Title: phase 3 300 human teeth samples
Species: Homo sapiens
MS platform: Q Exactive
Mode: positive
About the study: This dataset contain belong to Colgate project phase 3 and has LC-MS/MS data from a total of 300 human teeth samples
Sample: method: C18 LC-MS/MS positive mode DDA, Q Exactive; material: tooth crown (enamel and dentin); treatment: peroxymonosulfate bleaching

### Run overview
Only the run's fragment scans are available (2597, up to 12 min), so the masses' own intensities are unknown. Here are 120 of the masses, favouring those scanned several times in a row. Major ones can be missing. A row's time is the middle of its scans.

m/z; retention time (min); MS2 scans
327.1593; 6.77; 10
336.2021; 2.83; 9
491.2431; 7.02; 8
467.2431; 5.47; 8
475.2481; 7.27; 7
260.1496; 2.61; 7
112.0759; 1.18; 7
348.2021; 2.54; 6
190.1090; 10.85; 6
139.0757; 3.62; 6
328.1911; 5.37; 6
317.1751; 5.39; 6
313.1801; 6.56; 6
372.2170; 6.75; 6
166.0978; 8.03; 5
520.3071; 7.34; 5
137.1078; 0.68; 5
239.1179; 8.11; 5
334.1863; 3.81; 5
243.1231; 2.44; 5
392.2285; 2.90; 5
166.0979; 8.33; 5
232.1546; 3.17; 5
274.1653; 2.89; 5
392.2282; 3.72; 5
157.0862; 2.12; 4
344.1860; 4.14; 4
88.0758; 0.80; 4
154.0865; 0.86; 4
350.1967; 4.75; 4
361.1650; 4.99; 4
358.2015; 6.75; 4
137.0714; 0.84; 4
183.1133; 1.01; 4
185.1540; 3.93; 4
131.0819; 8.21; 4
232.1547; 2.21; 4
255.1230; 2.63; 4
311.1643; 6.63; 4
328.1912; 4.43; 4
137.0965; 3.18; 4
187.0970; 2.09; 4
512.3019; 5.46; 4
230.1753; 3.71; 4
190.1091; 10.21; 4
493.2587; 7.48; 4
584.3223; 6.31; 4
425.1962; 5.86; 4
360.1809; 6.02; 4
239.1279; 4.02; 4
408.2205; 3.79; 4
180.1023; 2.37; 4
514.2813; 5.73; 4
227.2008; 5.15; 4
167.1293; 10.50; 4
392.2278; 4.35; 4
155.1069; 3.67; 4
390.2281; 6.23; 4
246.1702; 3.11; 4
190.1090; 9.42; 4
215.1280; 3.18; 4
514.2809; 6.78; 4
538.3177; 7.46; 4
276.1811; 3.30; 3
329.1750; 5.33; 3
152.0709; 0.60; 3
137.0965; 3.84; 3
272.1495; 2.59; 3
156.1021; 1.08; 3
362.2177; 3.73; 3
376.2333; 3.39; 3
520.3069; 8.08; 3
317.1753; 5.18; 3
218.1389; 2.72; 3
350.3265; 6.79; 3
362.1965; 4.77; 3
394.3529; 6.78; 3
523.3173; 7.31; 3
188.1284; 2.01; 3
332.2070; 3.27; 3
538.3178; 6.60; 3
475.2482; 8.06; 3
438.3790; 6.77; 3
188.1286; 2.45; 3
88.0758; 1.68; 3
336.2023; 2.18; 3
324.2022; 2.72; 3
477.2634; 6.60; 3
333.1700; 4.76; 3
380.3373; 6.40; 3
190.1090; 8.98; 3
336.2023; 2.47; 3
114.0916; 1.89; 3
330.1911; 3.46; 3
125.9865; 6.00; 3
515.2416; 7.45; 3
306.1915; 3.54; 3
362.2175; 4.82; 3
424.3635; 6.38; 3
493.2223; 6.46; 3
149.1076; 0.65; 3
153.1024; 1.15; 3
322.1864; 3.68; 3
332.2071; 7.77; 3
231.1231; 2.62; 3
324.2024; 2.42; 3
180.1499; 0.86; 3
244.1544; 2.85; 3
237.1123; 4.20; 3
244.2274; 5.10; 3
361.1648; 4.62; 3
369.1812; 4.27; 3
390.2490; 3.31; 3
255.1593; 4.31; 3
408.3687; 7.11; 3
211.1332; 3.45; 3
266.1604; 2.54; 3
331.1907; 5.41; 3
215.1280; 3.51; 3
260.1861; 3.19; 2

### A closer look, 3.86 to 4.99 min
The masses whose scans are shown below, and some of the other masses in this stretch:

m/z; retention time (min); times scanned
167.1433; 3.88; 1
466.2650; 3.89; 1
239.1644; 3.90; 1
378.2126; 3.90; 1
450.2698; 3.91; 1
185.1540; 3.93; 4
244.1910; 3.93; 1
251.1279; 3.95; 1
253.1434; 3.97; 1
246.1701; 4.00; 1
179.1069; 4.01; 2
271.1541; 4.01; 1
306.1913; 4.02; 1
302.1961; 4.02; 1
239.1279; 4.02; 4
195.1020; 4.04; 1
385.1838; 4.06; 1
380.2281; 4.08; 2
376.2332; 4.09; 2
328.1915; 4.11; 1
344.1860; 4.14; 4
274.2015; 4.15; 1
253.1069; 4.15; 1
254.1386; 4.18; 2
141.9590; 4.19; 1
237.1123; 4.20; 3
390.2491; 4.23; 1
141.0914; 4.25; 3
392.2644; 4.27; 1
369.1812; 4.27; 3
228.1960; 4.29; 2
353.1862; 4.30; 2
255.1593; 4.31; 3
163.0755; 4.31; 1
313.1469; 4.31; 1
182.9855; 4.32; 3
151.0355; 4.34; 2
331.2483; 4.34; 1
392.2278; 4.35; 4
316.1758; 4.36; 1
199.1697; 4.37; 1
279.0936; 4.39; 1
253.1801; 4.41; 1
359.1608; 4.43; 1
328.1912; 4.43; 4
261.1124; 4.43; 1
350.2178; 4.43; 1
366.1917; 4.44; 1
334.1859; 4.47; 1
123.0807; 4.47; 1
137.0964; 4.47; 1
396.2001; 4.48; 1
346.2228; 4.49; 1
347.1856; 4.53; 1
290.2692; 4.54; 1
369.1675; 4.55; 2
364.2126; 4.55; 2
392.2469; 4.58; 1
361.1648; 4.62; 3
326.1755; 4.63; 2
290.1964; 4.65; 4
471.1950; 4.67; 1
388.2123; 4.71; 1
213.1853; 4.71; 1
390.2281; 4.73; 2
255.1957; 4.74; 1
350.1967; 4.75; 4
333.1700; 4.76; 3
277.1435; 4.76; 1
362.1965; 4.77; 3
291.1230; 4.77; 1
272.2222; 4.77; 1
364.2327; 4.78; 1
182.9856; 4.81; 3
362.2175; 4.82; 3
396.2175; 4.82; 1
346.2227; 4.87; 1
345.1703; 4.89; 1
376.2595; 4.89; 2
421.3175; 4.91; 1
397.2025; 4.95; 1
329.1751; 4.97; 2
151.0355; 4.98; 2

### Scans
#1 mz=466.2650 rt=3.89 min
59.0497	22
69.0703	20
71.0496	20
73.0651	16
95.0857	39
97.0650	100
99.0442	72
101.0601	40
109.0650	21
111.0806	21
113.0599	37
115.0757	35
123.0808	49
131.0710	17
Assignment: C21H40NO10+; most likely C21H36O10 as [M+NH4]+. No structure assigned.
Fragment ions:
- 59.0497: C3H7O+
- 69.0703: C5H9+
- 71.0496: C4H7O+
- 73.0651: C4H9O+
- 95.0857: C7H11+
- 97.0650: C6H9O+
- 99.0442: C5H7O2+
- 101.0601: C5H9O2+
- 109.0650: C7H9O+
- 111.0806: C7H11O+
- 113.0599: C6H9O2+
- 115.0757: C6H11O2+
- 131.0710: C6H11O3+

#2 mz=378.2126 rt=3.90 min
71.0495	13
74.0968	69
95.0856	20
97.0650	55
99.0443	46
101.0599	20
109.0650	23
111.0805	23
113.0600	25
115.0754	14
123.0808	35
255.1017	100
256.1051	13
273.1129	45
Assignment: Best ion formula, uncertain: C17H32NO8+. This scan alone may not settle the call.
Fragment ions:
- 71.0495: C4H7O+
- 95.0856: C7H11+
- 97.0650: C6H9O+
- 99.0443: C5H7O2+
- 101.0599: C5H9O2+
- 109.0650: C7H9O+
- 111.0805: C7H11O+
- 113.0600: C6H9O2+
- 115.0754: C6H11O2+

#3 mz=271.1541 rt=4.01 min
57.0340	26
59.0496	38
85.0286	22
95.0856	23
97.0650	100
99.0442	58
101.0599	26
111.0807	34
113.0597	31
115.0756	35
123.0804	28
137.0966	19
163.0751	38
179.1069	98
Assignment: C14H23O5+; most likely C14H22O5 as [M+H]+. No structure assigned.
Fragment ions:
- 57.0340: C3H5O+
- 59.0496: C3H7O+
- 85.0286: C4H5O2+
- 95.0856: C7H11+
- 97.0650: C6H9O+
- 99.0442: C5H7O2+
- 101.0599: C5H9O2+
- 111.0807: C7H11O+
- 113.0597: C6H9O2+
- 115.0756: C6H11O2+
- 137.0966: C9H13O+
- 179.1069: C11H15O2+ (C3H8O3 lost)

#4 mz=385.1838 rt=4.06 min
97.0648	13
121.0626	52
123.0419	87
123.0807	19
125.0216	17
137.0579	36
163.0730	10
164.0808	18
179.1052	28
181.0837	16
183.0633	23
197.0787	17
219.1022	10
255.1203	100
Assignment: C17H30NaO8+; most likely C17H30O8 as [M+Na]+. No structure assigned. Another ion of the same compound would help confirm this.
Fragment ions:
- 97.0648: C6H9O+
- 121.0626: C6H10NaO+
- 123.0419: C5H8NaO2+
- 125.0216: C4H6NaO3+
- 137.0579: C6H10NaO2+
- 163.0730: C8H12NaO2+
- 179.1052: C9H16NaO2+
- 181.0837: C8H14NaO3+
- 183.0633: C7H12NaO4+
- 197.0787: C8H14NaO4+
- 255.1203: C11H20NaO5+

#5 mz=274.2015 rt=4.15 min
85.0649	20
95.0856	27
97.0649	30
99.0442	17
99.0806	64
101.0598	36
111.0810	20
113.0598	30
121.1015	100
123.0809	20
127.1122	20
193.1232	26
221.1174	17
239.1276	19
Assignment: C14H28NO4+; most likely C14H24O4 as [M+NH4]+. No structure assigned.
Fragment ions:
- 85.0649: C5H9O+
- 95.0856: C7H11+
- 97.0649: C6H9O+
- 99.0442: C5H7O2+
- 99.0806: C6H11O+
- 101.0598: C5H9O2+
- 111.0810: C7H11O+
- 113.0598: C6H9O2+
- 121.1015: C9H13+
- 127.1122: C8H15O+
- 193.1232: C12H17O2+

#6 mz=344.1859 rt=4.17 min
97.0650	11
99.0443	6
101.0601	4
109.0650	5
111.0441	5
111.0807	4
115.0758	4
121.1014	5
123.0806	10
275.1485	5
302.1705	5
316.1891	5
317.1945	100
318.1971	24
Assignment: The ion is C20H26NO4+. This scan alone may not settle the call. Much of the strong signal is not assigned to this ion.

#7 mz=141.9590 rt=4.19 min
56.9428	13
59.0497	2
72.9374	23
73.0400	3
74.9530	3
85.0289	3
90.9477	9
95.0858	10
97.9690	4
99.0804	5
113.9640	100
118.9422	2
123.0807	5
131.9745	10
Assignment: Likely iron adduct ion: FeC3H4NO2+.

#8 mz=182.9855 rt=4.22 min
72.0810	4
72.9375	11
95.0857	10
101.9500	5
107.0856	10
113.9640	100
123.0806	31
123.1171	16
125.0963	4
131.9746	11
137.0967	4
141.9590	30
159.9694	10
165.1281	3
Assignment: Likely iron adduct ion: FeC5H7N2O2+.

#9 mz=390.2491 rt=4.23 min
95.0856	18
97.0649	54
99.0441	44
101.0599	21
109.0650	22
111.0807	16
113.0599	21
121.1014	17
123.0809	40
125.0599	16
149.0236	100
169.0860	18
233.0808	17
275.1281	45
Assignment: Best ion formula, uncertain: C19H36NO7+. This scan alone may not settle the call.
Fragment ions:
- 95.0856: C7H11+
- 97.0649: C6H9O+
- 99.0441: C5H7O2+
- 101.0599: C5H9O2+
- 109.0650: C7H9O+
- 111.0807: C7H11O+
- 113.0599: C6H9O2+
- 121.1014: C9H13+
- 125.0599: C7H9O2+
- 149.0236: C8H5O3+
- 169.0860: C9H13O3+

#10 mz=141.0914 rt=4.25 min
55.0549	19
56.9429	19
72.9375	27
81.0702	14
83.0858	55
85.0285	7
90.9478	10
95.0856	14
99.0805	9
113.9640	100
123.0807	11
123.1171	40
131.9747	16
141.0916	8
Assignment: C8H13O2+; most likely C8H12O2 as [M+H]+. No structure assigned. Much of the strong signal is not assigned to this ion.

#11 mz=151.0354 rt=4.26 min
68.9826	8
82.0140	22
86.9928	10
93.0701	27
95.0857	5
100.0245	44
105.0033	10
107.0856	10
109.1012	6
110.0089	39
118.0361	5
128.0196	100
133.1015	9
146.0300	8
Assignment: Likely magnesium adduct ion: MgC5H7N2O2+.

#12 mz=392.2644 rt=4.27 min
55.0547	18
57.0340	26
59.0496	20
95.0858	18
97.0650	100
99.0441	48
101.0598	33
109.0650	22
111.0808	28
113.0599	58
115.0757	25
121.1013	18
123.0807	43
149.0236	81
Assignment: C19H38NO7+; most likely C19H34O7 as [M+NH4]+. No structure assigned.
Fragment ions:
- 55.0547: C4H7+
- 57.0340: C3H5O+
- 59.0496: C3H7O+
- 95.0858: C7H11+
- 97.0650: C6H9O+
- 99.0441: C5H7O2+
- 101.0598: C5H9O2+
- 109.0650: C7H9O+
- 111.0808: C7H11O+
- 113.0599: C6H9O2+
- 115.0757: C6H11O2+
- 121.1013: C9H13+
- 149.0236: C8H5O3+

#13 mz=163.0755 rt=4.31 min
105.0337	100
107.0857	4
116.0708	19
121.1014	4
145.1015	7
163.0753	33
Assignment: C10H11O2+; most likely C10H10O2 as [M+H]+. No structure assigned.
Fragment ions:
- 105.0337: C7H5O+ (C3H6O lost)
- 107.0857: C8H11+ (C2O2 lost)
- 163.0753: C10H11O2+ (precursor)
Chance of each structure for C10H10O2 [M+H]+:
- Allyl benzoate, C=CCOC(=O)c1ccccc1: 25%
- Benzoylacetone, CC(=O)CC(=O)c1ccccc1: 14%
- 1-(7-methoxycyclohepta-1,3,4,6-tetraen-1-yl)ethanone, COC1=CC=C=CC=C1C(C)=O: 6%
- none of these: 55%

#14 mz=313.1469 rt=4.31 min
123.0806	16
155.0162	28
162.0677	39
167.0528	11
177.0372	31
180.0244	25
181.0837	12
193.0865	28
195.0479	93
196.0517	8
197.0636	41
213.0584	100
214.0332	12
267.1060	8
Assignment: Formula candidates: C16H25O4S+, score 0.20.

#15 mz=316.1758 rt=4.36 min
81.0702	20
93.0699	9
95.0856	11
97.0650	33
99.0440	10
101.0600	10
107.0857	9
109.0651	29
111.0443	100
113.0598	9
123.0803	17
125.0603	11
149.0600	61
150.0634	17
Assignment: C15H26NO6+; most likely C15H22O6 as [M+NH4]+. No structure assigned.
Fragment ions:
- 81.0702: C6H9+
- 93.0699: C7H9+
- 95.0856: C7H11+
- 97.0650: C6H9O+
- 99.0440: C5H7O2+
- 101.0600: C5H9O2+
- 107.0857: C8H11+
- 109.0651: C7H9O+
- 111.0443: C6H7O2+
- 113.0598: C6H9O2+
- 125.0603: C7H9O2+
- 149.0600: C9H9O2+

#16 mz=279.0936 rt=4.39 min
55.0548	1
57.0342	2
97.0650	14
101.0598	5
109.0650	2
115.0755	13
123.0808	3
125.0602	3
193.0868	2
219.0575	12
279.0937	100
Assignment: The ion is C18H16OP+.

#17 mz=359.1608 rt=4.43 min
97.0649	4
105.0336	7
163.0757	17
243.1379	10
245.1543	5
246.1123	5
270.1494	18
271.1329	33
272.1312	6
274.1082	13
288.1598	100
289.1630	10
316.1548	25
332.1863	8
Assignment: Formula candidates: C19H23N2O5+, score 0.71. Top candidate: [M+H]+ of C19H22N2O5. Under C19H23N2O5+: fragments: 316.1548 C18H22NO4+, 288.1598 C17H22NO3+, 274.1082 C15H16NO4+, 271.1329 C17H19O3+, 270.1494 C17H20NO2+, 246.1123 C14H16NO3+, 245.1543 C16H21O2+, 243.1379 C16H19O2+, 163.0757 C10H11O2+, 105.0336 C7H5O+, 97.0649 C6H9O+. Mass differences fit HNCO to 316.1548.

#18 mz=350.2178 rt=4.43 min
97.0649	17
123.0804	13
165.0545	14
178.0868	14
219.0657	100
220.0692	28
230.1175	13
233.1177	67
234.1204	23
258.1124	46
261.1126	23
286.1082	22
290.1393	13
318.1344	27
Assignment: Best ion formula, uncertain: C16H32NO7+. This scan alone may not settle the call. Much of the strong signal is not assigned to this ion.

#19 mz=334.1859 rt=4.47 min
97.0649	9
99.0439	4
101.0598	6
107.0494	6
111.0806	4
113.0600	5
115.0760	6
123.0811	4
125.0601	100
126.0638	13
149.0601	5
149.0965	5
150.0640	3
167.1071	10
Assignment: C15H28NO7+; most likely C15H24O7 as [M+NH4]+. No structure assigned.
Fragment ions:
- 97.0649: C6H9O+
- 101.0598: C5H9O2+
- 107.0494: C7H7O+
- 111.0806: C7H11O+
- 113.0600: C6H9O2+
- 115.0760: C6H11O2+
- 125.0601: C7H9O2+
- 149.0601: C9H9O2+
- 149.0965: C10H13O+
- 167.1071: C10H15O2+

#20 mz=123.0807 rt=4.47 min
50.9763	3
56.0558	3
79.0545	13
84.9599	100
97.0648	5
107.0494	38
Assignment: Best ion formula, uncertain: C8H11O+. This scan alone may not settle the call. Much of the strong signal is not assigned to this ion.

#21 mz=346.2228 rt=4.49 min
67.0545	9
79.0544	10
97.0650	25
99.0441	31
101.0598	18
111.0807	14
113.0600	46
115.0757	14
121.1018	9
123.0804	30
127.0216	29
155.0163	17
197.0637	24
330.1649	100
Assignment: C17H32NO6+; most likely C17H28O6 as [M+NH4]+. No structure assigned. This scan alone may not settle the call.
Fragment ions:
- 67.0545: C5H7+
- 79.0544: C6H7+
- 97.0650: C6H9O+
- 99.0441: C5H7O2+
- 101.0598: C5H9O2+
- 111.0807: C7H11O+
- 113.0600: C6H9O2+
- 115.0757: C6H11O2+
- 121.1018: C9H13+

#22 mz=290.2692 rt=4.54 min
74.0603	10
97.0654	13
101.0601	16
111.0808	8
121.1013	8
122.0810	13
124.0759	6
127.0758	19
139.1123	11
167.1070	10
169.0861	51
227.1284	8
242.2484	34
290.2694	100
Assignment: C16H36NO3+; most likely C16H35NO3 as [M+H]+. No structure assigned.
Fragment ions:
- 74.0603: C3H8NO+
- 97.0654: C6H9O+
- 101.0601: C5H9O2+
- 111.0808: C7H11O+
- 121.1013: C9H13+
- 122.0810: C4H12NO3+
- 127.0758: C7H11O2+
- 139.1123: C9H15O+
- 242.2484: C15H32NO+ (CH4O2 lost)
- 290.2694: C16H36NO3+ (precursor)
Chance of each structure for C16H35NO3 [M+H]+:
- N,N-bis(2-hydroxyethyl)dodecan-1-amine oxide, CCCCCCCCCCCC[N+]([O-])(CCO)CCO: 21%
- none of these: 79%

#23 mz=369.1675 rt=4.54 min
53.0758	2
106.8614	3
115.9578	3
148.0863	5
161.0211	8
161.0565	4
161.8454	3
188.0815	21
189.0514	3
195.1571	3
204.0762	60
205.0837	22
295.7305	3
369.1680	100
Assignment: C20H26NaO5+; most likely C20H26O5 as [M+Na]+. No structure assigned.
Fragment ions:
- 161.0211: C7H6NaO3+
- 188.0815: C10H13NaO2+•
- 204.0762: C10H13NaO3+•
- 205.0837: C10H14NaO3+
- 369.1680: C20H26NaO5+ (precursor)

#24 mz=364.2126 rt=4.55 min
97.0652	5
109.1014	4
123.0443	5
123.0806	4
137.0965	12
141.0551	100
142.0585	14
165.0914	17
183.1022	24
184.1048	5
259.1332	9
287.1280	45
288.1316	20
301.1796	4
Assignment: Elutes with scan 23, and together they fit one molecule, C20H26O5, as [M+Na]+ there and [M+NH4]+ here. The ion is then C20H30NO5+.
Fragment ions:
- 97.0652: C6H9O+
- 123.0443: C7H7O2+
- 137.0965: C9H13O+
- 141.0551: C7H9O3+
- 165.0914: C10H13O2+
- 183.1022: C10H15O3+
- 259.1332: C16H19O3+
- 287.1280: C17H19O4+

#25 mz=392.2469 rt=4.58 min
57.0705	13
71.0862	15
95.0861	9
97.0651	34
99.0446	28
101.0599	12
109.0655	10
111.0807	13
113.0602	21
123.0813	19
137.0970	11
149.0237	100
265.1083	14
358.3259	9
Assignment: Formula candidates: C19H38NO5S+, score 0.82. Top candidate: [M+H]+ of C19H37NO5S. Under C19H38NO5S+: assigned ions: 149.0237 C8H5O3+, 137.0970 C9H13O+, 113.0602 C6H9O2+, 111.0807 C7H11O+, 109.0655 C7H9O+, 101.0599 C5H9O2+, 99.0446 C5H7O2+, 97.0651 C6H9O+, 95.0861 C7H11+, 71.0862 C5H11+, 57.0705 C4H9+.

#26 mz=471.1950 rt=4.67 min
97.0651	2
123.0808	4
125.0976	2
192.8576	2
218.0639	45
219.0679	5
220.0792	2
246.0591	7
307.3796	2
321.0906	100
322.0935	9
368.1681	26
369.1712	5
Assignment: C25H31N2O5S+; most likely C25H30N2O5S as [M+H]+. No structure assigned. Class: Carboxylic acids and derivatives.
Fragment ions:
- 218.0639: C12H12NOS+
- 246.0591: C13H12NO2S+
- 321.0906: C15H17N2O4S+
- 368.1681: C22H26NO2S+

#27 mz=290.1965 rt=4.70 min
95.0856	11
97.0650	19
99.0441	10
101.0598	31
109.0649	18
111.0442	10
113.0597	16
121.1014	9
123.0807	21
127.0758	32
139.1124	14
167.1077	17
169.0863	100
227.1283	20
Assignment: C14H28NO5+; most likely C14H24O5 as [M+NH4]+. No structure assigned.
Fragment ions:
- 95.0856: C7H11+
- 97.0650: C6H9O+
- 99.0441: C5H7O2+
- 101.0598: C5H9O2+
- 109.0649: C7H9O+
- 111.0442: C6H7O2+
- 113.0597: C6H9O2+
- 121.1014: C9H13+
- 127.0758: C7H11O2+
- 139.1124: C9H15O+
- 227.1283: C12H19O4+

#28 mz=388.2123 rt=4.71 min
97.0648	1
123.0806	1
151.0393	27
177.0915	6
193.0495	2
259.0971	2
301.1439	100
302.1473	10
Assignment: Best ion formula, uncertain: C22H30NO5+.
Fragment ions:
- 151.0393: C8H7O3+
- 177.0915: C11H13O2+
- 301.1439: C18H21O4+ (C4H9NO lost)

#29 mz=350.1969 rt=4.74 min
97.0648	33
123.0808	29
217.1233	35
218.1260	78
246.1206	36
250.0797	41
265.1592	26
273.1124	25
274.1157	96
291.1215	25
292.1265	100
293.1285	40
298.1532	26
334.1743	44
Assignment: Best ion formula, uncertain: C19H28NO5+. Much of the strong signal is not assigned to this ion.

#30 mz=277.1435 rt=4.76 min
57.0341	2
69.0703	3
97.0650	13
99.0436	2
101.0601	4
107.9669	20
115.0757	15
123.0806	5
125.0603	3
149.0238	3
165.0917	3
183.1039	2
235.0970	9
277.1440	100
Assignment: The ion is C16H21O4+.
Fragment ions:
- 57.0341: C3H5O+
- 69.0703: C5H9+
- 97.0650: C6H9O+
- 99.0436: C5H7O2+
- 101.0601: C5H9O2+
- 115.0757: C6H11O2+
- 125.0603: C7H9O2+
- 149.0238: C8H5O3+
- 165.0917: C10H13O2+
- 235.0970: C13H15O4+ (C3H6 lost)
- 277.1440: C16H21O4+ (precursor)

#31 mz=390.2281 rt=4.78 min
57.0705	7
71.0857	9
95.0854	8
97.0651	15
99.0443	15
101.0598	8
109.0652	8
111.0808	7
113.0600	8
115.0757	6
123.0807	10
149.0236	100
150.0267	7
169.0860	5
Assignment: C22H32NO5+; most likely C22H28O5 as [M+NH4]+. No structure assigned.
Fragment ions:
- 57.0705: C4H9+
- 71.0857: C5H11+
- 95.0854: C7H11+
- 97.0651: C6H9O+
- 99.0443: C5H7O2+
- 101.0598: C5H9O2+
- 109.0652: C7H9O+
- 111.0808: C7H11O+
- 113.0600: C6H9O2+
- 115.0757: C6H11O2+
- 149.0236: C8H5O3+
- 169.0860: C9H13O3+

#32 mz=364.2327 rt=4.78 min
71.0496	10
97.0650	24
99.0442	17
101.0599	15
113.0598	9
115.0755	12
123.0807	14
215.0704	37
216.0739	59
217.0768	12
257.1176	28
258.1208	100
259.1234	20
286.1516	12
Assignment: Best ion formula, uncertain: C17H34NO7+. Another ion of the same compound would help confirm this. Much of the strong signal is not assigned to this ion.

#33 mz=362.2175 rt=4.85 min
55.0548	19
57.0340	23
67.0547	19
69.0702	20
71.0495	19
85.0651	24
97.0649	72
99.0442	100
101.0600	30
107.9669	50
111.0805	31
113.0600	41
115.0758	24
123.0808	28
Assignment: Best ion formula, uncertain: C17H32NO7+.
Fragment ions:
- 55.0548: C4H7+
- 57.0340: C3H5O+
- 67.0547: C5H7+
- 69.0702: C5H9+
- 71.0495: C4H7O+
- 85.0651: C5H9O+
- 97.0649: C6H9O+
- 99.0442: C5H7O2+
- 101.0600: C5H9O2+
- 111.0805: C7H11O+
- 113.0600: C6H9O2+
- 115.0758: C6H11O2+

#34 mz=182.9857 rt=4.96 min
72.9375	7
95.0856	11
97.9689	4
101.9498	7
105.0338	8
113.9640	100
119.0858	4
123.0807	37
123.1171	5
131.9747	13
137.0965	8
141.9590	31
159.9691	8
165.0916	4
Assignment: Likely iron adduct ion: FeC5H7N2O2+.

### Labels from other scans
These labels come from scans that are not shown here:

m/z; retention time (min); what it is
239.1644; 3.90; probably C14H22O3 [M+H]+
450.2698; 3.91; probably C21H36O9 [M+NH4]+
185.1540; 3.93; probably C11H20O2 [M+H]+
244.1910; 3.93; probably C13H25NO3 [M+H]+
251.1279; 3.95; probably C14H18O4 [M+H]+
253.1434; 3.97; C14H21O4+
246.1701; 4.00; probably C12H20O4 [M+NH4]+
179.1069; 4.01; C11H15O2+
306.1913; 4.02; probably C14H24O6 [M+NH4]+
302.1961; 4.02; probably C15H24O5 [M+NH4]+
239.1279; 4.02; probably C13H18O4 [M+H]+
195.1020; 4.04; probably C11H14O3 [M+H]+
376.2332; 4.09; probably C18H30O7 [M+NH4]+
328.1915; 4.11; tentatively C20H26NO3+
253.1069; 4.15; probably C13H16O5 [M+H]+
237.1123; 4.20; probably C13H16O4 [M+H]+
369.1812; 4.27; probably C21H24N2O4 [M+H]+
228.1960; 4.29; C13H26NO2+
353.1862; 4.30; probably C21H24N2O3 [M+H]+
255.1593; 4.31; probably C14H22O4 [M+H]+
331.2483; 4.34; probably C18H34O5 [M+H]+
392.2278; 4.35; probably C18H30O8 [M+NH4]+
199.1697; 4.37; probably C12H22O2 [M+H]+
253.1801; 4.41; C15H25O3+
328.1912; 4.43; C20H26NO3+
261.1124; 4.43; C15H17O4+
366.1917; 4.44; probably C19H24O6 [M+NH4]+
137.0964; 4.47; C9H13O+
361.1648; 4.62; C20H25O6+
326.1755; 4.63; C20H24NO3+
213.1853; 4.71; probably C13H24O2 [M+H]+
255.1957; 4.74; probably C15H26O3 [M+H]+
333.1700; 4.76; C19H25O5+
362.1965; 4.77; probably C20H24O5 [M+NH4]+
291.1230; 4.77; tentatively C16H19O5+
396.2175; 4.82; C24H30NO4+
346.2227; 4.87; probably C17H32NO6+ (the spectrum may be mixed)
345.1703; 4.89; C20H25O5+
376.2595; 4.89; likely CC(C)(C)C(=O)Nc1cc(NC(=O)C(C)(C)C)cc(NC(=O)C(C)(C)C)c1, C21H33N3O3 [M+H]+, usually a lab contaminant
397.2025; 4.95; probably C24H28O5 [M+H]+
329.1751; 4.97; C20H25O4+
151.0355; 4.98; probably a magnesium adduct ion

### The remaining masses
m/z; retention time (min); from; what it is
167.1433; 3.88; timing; probably [M+H-H2O]+ of the molecule that gives 185.1540 (C11H20O2)
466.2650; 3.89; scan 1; probably C21H36O10 [M+NH4]+
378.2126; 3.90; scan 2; tentatively C17H32NO8+
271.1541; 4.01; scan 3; probably C14H22O5 [M+H]+
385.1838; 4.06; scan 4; probably C17H30O8 [M+Na]+
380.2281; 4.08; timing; probably [M+NH4]+ of the molecule that gives 385.1838 (C17H30O8)
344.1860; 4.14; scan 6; probably C20H26NO4+ (the spectrum may be mixed)
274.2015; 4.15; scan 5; probably C14H24O4 [M+NH4]+
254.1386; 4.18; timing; probably [M+NH4]+ of the molecule that gives 237.1123 (C13H16O4)
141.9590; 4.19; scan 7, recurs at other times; probably an iron adduct ion (perhaps background, or a peak's tail)
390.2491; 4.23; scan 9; tentatively C19H36NO7+
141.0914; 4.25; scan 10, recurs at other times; probably C8H12O2 [M+H]+ (the spectrum may be mixed) (perhaps background, or a peak's tail)
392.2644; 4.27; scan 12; probably C19H34O7 [M+NH4]+
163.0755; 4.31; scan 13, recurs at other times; probably C10H10O2 [M+H]+ (perhaps background, or a peak's tail)
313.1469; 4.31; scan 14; unknown
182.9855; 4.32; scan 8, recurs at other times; probably an iron adduct ion (perhaps background, or a peak's tail)
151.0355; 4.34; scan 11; probably a magnesium adduct ion
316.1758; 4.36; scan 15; probably C15H22O6 [M+NH4]+
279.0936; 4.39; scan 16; probably C18H16OP+
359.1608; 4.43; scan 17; unknown
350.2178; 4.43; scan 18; tentatively C16H32NO7+ (the spectrum may be mixed)
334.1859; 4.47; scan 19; probably C15H24O7 [M+NH4]+
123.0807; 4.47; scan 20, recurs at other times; tentatively C8H11O+ (the spectrum may be mixed) (perhaps background, or a peak's tail)
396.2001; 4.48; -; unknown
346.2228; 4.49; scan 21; probably C17H28O6 [M+NH4]+
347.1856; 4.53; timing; probably [M+H]+ of the molecule that gives 364.2126 (C20H26O5)
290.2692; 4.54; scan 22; probably C16H35NO3 [M+H]+
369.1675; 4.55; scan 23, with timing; probably [M+Na]+ of the molecule that gives 364.2126 (C20H26O5)
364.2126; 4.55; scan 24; probably C20H26O5 [M+NH4]+
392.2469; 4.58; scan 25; unknown
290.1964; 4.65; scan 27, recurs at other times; probably C14H24O5 [M+NH4]+ (perhaps background, or a peak's tail)
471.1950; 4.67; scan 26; probably C25H30N2O5S [M+H]+
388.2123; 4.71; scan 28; tentatively C22H30NO5+
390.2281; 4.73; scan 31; probably C22H28O5 [M+NH4]+
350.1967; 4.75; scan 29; tentatively C19H28NO5+ (the spectrum may be mixed)
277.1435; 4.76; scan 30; C16H21O4+
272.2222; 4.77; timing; probably [M+NH4]+ of the molecule that gives 255.1957 (C15H26O3)
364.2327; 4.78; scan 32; tentatively C17H34NO7+ (the spectrum may be mixed)
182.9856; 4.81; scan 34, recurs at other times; probably an iron adduct ion (perhaps background, or a peak's tail)
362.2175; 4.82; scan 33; tentatively C17H32NO7+
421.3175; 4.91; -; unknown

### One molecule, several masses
- At 3.93 min, 2 masses probably come from one molecule, C11H20O2: 185.1540 [M+H]+ and 167.1433 [M+H-H2O]+.
- At 4.06 min, 2 masses probably come from one molecule, C17H30O8: 385.1838 [M+Na]+ and 380.2281 [M+NH4]+.
- At 4.20 min, 2 masses probably come from one molecule, C13H16O4: 237.1123 [M+H]+ and 254.1386 [M+NH4]+.
- At 4.55 min, 3 masses probably come from one molecule, C20H26O5: 364.2126 [M+NH4]+, 347.1856 [M+H]+ and 369.1675 [M+Na]+.
- At 4.74 min, 2 masses probably come from one molecule, C15H26O3: 255.1957 [M+H]+ and 272.2222 [M+NH4]+.